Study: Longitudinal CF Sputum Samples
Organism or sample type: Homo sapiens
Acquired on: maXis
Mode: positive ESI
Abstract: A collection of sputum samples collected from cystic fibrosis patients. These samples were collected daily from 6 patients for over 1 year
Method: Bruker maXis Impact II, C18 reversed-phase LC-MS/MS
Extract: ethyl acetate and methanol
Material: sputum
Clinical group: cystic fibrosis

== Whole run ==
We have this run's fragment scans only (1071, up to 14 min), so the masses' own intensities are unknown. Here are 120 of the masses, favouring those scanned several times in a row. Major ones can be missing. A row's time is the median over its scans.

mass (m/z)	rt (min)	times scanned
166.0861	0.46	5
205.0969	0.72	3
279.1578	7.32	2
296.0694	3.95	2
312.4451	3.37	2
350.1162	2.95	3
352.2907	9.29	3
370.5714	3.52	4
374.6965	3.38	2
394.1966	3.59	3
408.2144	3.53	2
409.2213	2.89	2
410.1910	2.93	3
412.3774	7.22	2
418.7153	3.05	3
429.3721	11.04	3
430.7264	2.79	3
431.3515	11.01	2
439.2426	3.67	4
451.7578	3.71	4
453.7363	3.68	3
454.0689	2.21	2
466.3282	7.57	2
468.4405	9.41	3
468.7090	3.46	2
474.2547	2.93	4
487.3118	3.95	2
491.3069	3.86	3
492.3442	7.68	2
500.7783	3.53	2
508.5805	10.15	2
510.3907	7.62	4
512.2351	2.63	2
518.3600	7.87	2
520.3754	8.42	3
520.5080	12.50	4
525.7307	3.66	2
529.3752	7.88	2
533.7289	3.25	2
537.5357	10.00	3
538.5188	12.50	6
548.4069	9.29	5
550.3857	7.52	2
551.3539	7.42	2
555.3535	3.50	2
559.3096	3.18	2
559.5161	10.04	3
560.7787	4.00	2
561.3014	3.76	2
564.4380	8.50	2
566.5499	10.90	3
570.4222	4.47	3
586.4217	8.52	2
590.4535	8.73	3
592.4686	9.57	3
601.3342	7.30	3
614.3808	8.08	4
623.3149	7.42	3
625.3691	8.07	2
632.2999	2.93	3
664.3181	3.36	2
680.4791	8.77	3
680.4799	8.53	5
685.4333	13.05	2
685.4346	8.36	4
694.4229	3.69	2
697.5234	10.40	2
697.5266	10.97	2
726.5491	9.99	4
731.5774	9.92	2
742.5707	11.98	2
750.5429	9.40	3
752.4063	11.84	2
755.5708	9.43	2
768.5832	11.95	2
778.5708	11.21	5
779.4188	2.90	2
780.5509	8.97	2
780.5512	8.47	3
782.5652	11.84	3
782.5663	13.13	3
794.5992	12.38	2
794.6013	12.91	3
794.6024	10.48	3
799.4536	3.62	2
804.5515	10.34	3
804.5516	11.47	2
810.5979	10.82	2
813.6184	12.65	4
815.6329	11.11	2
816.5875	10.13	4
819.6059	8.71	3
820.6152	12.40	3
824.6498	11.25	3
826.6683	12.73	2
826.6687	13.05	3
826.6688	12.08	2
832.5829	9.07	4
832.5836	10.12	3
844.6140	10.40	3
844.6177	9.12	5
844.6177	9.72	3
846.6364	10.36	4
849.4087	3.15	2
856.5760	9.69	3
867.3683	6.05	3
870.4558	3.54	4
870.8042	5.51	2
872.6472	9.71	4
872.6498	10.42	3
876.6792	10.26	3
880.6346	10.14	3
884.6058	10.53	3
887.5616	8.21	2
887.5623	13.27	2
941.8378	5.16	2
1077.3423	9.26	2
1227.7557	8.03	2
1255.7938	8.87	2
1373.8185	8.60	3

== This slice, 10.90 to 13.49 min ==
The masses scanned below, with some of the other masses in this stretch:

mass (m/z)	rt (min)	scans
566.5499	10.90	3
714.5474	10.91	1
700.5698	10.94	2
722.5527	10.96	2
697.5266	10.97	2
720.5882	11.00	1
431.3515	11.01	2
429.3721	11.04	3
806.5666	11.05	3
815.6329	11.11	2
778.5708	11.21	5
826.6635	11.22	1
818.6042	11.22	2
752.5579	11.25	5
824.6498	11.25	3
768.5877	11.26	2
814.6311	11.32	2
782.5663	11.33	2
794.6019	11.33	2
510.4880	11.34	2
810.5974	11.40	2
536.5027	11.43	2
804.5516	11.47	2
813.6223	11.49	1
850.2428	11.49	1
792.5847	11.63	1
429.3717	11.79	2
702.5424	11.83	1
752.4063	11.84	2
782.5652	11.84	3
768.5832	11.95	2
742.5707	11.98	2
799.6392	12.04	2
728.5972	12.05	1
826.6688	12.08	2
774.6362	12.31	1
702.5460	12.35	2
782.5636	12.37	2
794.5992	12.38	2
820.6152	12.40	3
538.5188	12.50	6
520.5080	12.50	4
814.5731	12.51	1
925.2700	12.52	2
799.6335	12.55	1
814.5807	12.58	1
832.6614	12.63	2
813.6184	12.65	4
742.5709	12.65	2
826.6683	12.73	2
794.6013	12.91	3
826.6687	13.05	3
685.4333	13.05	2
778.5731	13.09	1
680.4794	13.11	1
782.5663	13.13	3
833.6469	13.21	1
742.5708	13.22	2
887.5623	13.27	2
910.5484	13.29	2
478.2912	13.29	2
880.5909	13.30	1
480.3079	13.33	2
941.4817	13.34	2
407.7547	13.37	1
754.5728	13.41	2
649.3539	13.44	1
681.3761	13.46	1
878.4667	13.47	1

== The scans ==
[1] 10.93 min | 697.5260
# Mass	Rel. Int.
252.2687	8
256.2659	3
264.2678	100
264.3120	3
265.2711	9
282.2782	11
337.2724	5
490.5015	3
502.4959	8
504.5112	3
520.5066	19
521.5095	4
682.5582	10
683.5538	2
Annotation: Probably SM 32:1;O2, C37H75N2O6P, as [M+Na]+. This scan alone may not settle the call.
Annotated peaks:
252.2687: C17H34N+
264.2678: C18H34N+
282.2782: C18H36NO+
502.4959: C32H65NNaO+

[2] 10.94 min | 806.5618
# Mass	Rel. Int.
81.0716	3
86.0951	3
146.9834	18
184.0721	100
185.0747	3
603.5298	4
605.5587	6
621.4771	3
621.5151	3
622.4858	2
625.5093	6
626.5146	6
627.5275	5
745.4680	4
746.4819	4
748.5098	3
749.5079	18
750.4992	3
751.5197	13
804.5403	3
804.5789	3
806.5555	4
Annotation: Tentative composition C44H82NNaO8P+. This scan alone may not settle the call.

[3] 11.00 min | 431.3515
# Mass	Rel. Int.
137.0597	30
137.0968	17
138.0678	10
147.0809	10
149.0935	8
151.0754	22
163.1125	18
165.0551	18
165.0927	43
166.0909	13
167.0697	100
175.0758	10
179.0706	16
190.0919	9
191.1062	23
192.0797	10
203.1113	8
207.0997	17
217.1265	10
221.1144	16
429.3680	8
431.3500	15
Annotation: Tentative composition C28H47O3+.
Annotated peaks:
137.0597: C8H9O2+
137.0968: C9H13O+
138.0678: C8H10O2+•
147.0809: C10H11O+
151.0754: C9H11O2+
163.1125: C11H15O+
165.0551: C9H9O3+
167.0697: C9H11O3+
175.0758: C11H11O2+
179.0706: C10H11O3+
191.1062: C12H15O2+
431.3500: C28H47O3+ precursor
Possible structures for C28H46O3 [M+H]+ (probability):
CC1=C(C)C2=C(CCC(C)(CCCC(C)CCCC(C)CCCC(C)C)O2)C(=O)C1=O (11%)
CC(=CCC1=C(O)C(C)=C(C)C(=O)C1=O)CCCC(C)CCCC(C)CCCC(C)C (6%)
Cc1c(O)cc2c(c1C)OC(C)(CCCC(C)CCCC(C)CCCC(C)C)CC2=O (5%)
Cc1c(O)cc2c(c1C=O)OC(C)(CCCC(C)CCCC(C)CCCC(C)C)CC2 (3%)
none of these (75%)

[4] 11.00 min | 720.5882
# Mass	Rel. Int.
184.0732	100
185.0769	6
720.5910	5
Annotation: [M+H]+ of PC O-32:0, C40H82NO7P.

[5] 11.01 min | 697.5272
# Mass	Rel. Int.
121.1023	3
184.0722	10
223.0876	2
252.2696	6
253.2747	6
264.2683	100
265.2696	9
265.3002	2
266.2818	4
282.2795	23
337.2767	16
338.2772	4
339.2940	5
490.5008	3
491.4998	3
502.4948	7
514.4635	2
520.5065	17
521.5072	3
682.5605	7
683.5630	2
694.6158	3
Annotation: Tentative composition C39H74N2O6P+. This scan alone may not settle the call.
Annotated peaks:
252.2696: C17H34N+
264.2683: C18H34N+
282.2795: C18H36NO+
520.5065: C34H66NO2+

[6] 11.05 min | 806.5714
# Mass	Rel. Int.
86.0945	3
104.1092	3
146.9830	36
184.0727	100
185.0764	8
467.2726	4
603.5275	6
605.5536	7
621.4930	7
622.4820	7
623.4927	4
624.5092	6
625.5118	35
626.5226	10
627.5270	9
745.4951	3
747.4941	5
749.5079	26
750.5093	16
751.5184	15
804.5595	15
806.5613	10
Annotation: A weak lead: PC 38:6, C46H80NO8P, [M+H]+.
Annotated peaks:
747.4941: C43H72O8P+ loss of C3H9N
750.5093: C42H73NO8P+ loss of C4H8
751.5184: C42H74NO8P+•

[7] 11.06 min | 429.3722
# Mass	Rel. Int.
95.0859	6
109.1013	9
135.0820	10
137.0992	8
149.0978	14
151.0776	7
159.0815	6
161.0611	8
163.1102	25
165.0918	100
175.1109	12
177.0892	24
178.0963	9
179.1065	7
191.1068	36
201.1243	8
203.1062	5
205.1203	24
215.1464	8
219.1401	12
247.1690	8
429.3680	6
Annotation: Composition C29H49O2+; not identified further. This scan alone may not settle the call.
Annotated peaks:
95.0859: C7H11+
109.1013: C8H13+
165.0918: C10H13O2+
175.1109: C12H15O+
179.1065: C11H15O2+
191.1068: C12H15O2+
203.1062: C13H15O2+
247.1690: C16H23O2+
429.3680: C29H49O2+ precursor

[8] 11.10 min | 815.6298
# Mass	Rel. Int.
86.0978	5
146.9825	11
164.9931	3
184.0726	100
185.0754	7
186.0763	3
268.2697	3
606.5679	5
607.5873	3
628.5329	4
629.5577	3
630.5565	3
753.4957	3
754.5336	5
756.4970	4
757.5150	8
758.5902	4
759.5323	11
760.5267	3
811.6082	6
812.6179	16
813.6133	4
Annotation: A weak lead: PC 38:2, C46H88NO8P, [M+H]+. What was isolated is the M+1 isotope of that ion.

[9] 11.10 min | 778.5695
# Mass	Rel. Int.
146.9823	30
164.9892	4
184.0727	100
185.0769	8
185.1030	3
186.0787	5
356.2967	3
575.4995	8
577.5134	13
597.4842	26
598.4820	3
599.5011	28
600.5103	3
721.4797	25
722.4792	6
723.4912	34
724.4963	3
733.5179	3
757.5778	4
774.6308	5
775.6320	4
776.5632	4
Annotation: C45H81NO7P+; most likely C45H80NO7P as [M+H]+. No structure assigned. This scan alone may not settle the call.
Annotated peaks:
597.4842: C32H70O7P+
599.5011: C39H67O4+

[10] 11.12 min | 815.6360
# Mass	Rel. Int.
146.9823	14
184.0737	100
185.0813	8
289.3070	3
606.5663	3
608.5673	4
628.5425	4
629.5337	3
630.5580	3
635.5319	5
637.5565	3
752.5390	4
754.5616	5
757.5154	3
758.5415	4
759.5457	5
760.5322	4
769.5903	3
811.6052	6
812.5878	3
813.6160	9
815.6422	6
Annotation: Probably PC 38:2, C46H88NO8P, as [M+H]+. What was isolated is the M+1 isotope of that ion.

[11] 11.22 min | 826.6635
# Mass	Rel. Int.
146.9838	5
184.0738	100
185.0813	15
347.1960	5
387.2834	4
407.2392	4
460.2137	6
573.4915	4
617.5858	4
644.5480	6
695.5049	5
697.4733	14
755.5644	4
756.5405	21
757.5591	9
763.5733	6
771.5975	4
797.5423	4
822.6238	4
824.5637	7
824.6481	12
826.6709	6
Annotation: C48H93NO7P+; most likely C48H92NO7P as [M+H]+. No structure assigned. This scan alone may not settle the call.
Annotated peaks:
146.9838: C4H4O4P+
185.0813: C9H13O4+
617.5858: C41H77O3+
826.6709: C48H93NO7P+ precursor

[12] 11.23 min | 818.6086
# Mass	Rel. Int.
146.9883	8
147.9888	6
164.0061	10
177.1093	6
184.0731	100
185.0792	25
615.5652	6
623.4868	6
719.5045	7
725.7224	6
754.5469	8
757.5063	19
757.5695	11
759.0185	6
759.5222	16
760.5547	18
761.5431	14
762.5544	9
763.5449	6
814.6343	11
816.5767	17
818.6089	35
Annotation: ether phosphatidylcholine; PC O-40:7; C48H84NO7P; [M+H]+. Only the total of carbons and double bonds is known.

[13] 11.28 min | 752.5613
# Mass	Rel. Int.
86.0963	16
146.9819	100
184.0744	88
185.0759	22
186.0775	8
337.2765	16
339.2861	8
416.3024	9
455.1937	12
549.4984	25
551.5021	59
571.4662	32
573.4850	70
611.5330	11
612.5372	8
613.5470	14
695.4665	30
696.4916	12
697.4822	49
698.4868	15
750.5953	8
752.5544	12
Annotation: Tentative composition C43H79NO7P+. This scan alone may not settle the call.

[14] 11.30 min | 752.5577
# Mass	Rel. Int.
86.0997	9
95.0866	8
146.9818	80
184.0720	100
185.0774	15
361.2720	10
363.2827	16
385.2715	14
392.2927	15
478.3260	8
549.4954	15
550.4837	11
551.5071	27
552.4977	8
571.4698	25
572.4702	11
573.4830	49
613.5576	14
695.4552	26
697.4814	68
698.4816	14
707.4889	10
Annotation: Composition C43H79NO7P+; not identified further. This scan alone may not settle the call.

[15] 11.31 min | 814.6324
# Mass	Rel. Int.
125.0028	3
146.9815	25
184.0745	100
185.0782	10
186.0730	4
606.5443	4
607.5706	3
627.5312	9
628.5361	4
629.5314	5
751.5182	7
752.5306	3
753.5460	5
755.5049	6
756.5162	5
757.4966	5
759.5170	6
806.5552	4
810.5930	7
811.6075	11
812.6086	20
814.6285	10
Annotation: Tentative composition C46H89NO8P+.

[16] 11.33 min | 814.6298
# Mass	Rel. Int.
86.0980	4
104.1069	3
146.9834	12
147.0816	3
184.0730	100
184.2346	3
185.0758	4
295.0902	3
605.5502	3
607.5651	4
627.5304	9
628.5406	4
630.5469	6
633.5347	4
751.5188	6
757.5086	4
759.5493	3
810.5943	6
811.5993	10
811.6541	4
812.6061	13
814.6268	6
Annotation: C46H89NO8P+; most likely C46H88NO8P as [M+H]+. No structure assigned.
Annotated peaks:
146.9834: C4H4O4P+
607.5651: C39H75O4+
628.5406: C37H75NO4P+
630.5469: C40H72NO4+
633.5347: C40H74O3P+
814.6268: C46H89NO8P+ precursor

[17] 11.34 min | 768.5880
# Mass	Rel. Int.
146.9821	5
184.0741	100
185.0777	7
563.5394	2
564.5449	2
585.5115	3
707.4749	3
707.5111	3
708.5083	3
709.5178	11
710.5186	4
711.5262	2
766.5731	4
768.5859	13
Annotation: A weak lead: PC O-36:4, C44H82NO7P, [M+H]+. This scan alone may not settle the call.
Annotated peaks:
709.5178: C41H74O7P+ loss of C3H9N
768.5859: C44H83NO7P+ precursor

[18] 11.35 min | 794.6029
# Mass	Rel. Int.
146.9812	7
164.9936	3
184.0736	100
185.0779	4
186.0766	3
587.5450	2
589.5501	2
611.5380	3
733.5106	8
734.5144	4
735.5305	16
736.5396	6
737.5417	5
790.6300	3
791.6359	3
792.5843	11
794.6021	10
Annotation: Tentative composition C46H85NO7P+.
Annotated peaks:
735.5305: C43H76O7P+ loss of C3H9N
794.6021: C46H85NO7P+ precursor

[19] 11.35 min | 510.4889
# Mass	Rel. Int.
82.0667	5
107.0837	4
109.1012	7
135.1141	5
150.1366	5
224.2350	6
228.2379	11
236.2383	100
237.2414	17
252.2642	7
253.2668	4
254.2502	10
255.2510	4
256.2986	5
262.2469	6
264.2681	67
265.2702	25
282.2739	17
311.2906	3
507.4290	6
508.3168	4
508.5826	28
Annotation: A weak lead: Cer 32:1;O2, C32H63NO3, [M+H]+. This scan alone may not settle the call.
Annotated peaks:
109.1012: C8H13+
236.2383: C16H30N+
264.2681: C18H34N+

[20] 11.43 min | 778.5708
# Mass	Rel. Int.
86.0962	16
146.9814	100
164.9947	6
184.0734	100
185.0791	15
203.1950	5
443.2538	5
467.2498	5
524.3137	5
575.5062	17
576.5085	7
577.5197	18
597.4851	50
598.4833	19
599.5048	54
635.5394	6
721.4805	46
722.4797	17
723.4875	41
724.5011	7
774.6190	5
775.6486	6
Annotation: Tentative composition C45H81NO7P+. This scan alone may not settle the call.
Annotated peaks:
86.0962: C5H12N+
164.9947: C4H6O5P+
443.2538: C23H40O6P+
524.3137: C28H47NO6P+
577.5197: C37H69O4+
599.5048: C39H67O4+

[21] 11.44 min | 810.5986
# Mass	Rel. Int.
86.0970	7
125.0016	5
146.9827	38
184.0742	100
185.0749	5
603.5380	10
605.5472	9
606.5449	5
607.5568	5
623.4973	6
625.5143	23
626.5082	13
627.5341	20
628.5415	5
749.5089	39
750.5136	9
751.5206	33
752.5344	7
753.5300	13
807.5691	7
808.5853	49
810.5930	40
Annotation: Probably PC 38:4, C46H84NO8P, as [M+H]+. This scan alone may not settle the call.
Annotated peaks:
86.0970: C5H12N+
606.5449: C38H72NO4+
625.5143: C34H74O7P+
626.5082: C44H66O2+•
627.5341: C41H71O4+
628.5415: C37H75NO4P+
753.5300: C42H76NO8P+•
810.5930: C46H85NO8P+ precursor

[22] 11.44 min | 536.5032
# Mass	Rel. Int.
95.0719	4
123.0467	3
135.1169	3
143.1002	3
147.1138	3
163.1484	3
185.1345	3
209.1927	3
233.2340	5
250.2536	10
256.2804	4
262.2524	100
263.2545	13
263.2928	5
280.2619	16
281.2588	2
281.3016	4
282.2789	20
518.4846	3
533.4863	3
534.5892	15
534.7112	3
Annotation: A weak lead: Cer 34:2;O2, C34H65NO3, [M+H]+. This scan alone may not settle the call.
Annotated peaks:
250.2536: C17H32N+
262.2524: C18H32N+
282.2789: C18H36NO+

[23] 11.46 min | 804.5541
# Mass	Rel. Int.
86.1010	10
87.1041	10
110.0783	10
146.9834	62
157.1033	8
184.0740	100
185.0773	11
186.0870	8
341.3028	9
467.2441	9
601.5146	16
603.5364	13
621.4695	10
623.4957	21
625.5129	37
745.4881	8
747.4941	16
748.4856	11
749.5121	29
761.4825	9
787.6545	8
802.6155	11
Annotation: Tentative composition C46H79NO8P+. Likely class: Glycerophospholipids.
Annotated peaks:
146.9834: C4H4O4P+
603.5364: C39H71O4+
621.4695: C44H61O2+
747.4941: C43H72O8P+ loss of C3H7N
749.5121: C43H74O8P+ loss of C3H5N

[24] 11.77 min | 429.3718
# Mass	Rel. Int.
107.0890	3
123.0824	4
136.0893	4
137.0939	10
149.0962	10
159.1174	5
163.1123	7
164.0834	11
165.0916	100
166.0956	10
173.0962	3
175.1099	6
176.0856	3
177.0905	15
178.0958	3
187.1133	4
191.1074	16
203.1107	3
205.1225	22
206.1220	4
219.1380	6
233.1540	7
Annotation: C29H49O2+; most likely C29H48O2 as [M+H]+. No structure assigned.
Annotated peaks:
149.0962: C10H13O+
159.1174: C12H15+
163.1123: C11H15O+
164.0834: C10H12O2+•
165.0916: C10H13O2+
177.0905: C11H13O2+
191.1074: C12H15O2+
205.1225: C13H17O2+
219.1380: C14H19O2+
233.1540: C15H21O2+

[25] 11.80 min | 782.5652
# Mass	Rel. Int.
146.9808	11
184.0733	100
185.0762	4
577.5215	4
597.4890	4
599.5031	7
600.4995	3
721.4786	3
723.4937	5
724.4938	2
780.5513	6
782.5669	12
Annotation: Tentative composition C44H81NO8P+.
Annotated peaks:
597.4890: C39H65O4+
599.5031: C39H67O4+
723.4937: C41H72O8P+ loss of C3H9N
782.5669: C44H81NO8P+ precursor

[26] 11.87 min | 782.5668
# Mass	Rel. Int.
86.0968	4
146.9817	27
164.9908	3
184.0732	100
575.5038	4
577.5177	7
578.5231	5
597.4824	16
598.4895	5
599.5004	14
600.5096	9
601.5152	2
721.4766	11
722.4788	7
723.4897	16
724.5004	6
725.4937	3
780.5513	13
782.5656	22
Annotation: Composition C42H82NNaO8P+; not identified further. This scan alone may not settle the call.
Annotated peaks:
146.9817: C2H5NaO4P+
599.5004: C37H68NaO4+
782.5656: C42H82NNaO8P+ precursor

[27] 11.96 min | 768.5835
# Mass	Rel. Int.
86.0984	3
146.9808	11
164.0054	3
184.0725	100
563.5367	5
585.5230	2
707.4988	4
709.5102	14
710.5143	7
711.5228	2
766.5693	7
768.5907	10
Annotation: Tentative composition C42H84NNaO7P+. This scan alone may not settle the call.
Annotated peaks:
146.9808: C2H5NaO4P+
563.5367: C35H72NaO3+
768.5907: C42H84NNaO7P+ precursor

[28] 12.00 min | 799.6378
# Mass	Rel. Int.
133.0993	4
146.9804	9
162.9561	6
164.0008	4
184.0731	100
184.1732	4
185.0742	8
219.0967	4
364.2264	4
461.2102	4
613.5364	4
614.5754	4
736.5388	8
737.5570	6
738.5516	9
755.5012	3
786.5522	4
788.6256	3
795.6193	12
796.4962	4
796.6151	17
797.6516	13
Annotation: A weak lead: PC O-38:3, C46H88NO7P, [M+H]+. What was isolated is the M+1 isotope of that ion.

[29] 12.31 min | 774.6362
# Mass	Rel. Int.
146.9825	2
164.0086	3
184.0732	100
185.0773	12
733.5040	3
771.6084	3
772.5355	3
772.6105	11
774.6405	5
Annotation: A weak lead: PC O-36:1, C44H88NO7P, [M+H]+. This scan alone may not settle the call.

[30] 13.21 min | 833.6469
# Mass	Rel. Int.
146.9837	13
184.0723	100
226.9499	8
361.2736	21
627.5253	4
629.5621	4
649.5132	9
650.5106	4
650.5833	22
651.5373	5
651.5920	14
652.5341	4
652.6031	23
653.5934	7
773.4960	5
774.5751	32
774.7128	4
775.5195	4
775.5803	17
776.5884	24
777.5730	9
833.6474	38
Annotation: Composition C47H91N2NaO6P+; not identified further.

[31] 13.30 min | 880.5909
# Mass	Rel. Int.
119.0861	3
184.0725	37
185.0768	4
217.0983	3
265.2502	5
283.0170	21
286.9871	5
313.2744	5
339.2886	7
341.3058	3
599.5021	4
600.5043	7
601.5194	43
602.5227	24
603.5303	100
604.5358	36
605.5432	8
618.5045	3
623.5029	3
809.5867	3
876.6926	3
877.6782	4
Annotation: Composition C45H87NO13P+; not identified further.

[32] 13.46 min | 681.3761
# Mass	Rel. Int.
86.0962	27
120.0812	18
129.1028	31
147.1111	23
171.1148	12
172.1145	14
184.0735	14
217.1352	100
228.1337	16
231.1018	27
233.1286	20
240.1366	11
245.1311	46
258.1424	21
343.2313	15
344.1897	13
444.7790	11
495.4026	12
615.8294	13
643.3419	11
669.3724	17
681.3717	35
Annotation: Small ions: 129.1028 C6H13N2O+, 120.0812 C8H10N+, 86.0962 C5H12N+. Often a marker: 120.0812 (phenylalanine immonium); isomers are possible.

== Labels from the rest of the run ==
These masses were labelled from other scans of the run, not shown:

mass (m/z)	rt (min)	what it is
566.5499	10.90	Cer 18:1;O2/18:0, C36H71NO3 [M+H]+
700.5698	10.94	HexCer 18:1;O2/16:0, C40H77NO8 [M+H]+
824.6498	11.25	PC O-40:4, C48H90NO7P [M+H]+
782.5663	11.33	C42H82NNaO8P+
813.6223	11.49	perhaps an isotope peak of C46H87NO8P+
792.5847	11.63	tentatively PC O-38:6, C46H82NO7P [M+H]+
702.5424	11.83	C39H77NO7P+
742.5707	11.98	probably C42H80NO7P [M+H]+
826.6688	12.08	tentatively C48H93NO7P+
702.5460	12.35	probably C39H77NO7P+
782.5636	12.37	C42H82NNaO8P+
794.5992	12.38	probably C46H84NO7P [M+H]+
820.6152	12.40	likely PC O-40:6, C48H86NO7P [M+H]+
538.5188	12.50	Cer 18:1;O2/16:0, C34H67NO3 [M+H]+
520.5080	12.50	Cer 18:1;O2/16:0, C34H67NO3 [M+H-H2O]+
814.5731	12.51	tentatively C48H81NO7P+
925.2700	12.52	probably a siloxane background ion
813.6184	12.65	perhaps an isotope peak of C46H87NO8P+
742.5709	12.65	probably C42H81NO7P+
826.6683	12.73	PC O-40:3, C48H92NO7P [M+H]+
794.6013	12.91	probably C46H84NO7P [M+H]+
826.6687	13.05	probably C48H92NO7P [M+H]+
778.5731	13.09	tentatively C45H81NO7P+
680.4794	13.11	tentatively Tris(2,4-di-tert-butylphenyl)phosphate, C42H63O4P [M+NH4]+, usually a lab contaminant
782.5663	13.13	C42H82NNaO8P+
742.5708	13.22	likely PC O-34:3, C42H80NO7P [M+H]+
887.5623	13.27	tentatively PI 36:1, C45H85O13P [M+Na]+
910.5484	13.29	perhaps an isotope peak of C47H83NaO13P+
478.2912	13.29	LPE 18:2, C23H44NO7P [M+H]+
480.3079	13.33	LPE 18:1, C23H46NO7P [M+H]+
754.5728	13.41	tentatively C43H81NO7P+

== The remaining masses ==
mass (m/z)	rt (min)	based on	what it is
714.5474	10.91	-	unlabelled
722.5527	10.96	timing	probably [M+Na]+ of the molecule that gives 700.5698 (HexCer 18:1;O2/16:0)
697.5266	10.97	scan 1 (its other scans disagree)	likely SM 32:1;O2, C37H75N2O6P [M+Na]+
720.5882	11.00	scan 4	PC O-32:0, C40H82NO7P [M+H]+
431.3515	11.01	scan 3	tentatively C28H47O3+
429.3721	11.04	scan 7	probably C29H49O2+
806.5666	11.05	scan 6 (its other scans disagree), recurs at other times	tentatively PC 38:6, C46H80NO8P [M+H]+ (perhaps background, or a peak's tail)
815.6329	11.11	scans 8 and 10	perhaps an isotope peak of C46H89NO8P+
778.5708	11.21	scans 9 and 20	probably C45H80NO7P [M+H]+
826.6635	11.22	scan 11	probably C48H92NO7P [M+H]+
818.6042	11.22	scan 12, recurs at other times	PC O-40:7, C48H84NO7P [M+H]+ (perhaps background, or a peak's tail)
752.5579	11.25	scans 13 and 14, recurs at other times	tentatively C43H79NO7P+ (perhaps background, or a peak's tail)
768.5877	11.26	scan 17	tentatively PC O-36:4, C44H82NO7P [M+H]+
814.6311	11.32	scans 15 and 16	probably C46H88NO8P [M+H]+
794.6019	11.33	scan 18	tentatively C46H85NO7P+
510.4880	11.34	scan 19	tentatively Cer 32:1;O2, C32H63NO3 [M+H]+
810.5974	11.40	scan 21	likely PC 38:4, C46H84NO8P [M+H]+
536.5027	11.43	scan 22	tentatively Cer 34:2;O2, C34H65NO3 [M+H]+
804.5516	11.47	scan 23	tentatively C46H79NO8P+
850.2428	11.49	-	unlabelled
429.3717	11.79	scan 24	probably C29H48O2 [M+H]+
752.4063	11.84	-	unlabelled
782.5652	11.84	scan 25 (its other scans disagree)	tentatively C44H81NO8P+
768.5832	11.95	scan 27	tentatively C42H84NNaO7P+
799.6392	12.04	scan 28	perhaps an isotope peak of C46H89NO7P+
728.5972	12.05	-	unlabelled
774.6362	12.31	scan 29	tentatively PC O-36:1, C44H88NO7P [M+H]+
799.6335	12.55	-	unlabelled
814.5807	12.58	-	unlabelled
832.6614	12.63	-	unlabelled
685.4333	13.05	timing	probably [M+Na]+ of the molecule that gives 680.4794 (tentatively Tris(2,4-di-tert-butylphenyl)phosphate), usually a lab contaminant
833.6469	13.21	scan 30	probably C47H91N2NaO6P+
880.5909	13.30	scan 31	probably C45H87NO13P+
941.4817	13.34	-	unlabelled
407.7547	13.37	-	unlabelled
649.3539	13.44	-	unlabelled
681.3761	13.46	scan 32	unlabelled
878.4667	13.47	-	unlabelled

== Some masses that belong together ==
- At 10.94 min, 2 masses probably come from one molecule, HexCer 18:1;O2/16:0 (C40H77NO8): 700.5698 [M+H]+ and 722.5527 [M+Na]+.
- At 13.11 min, 2 masses probably come from one molecule, tentatively Tris(2,4-di-tert-butylphenyl)phosphate (C42H63O4P), usually a lab contaminant: 680.4794 [M+NH4]+ and 685.4333 [M+Na]+.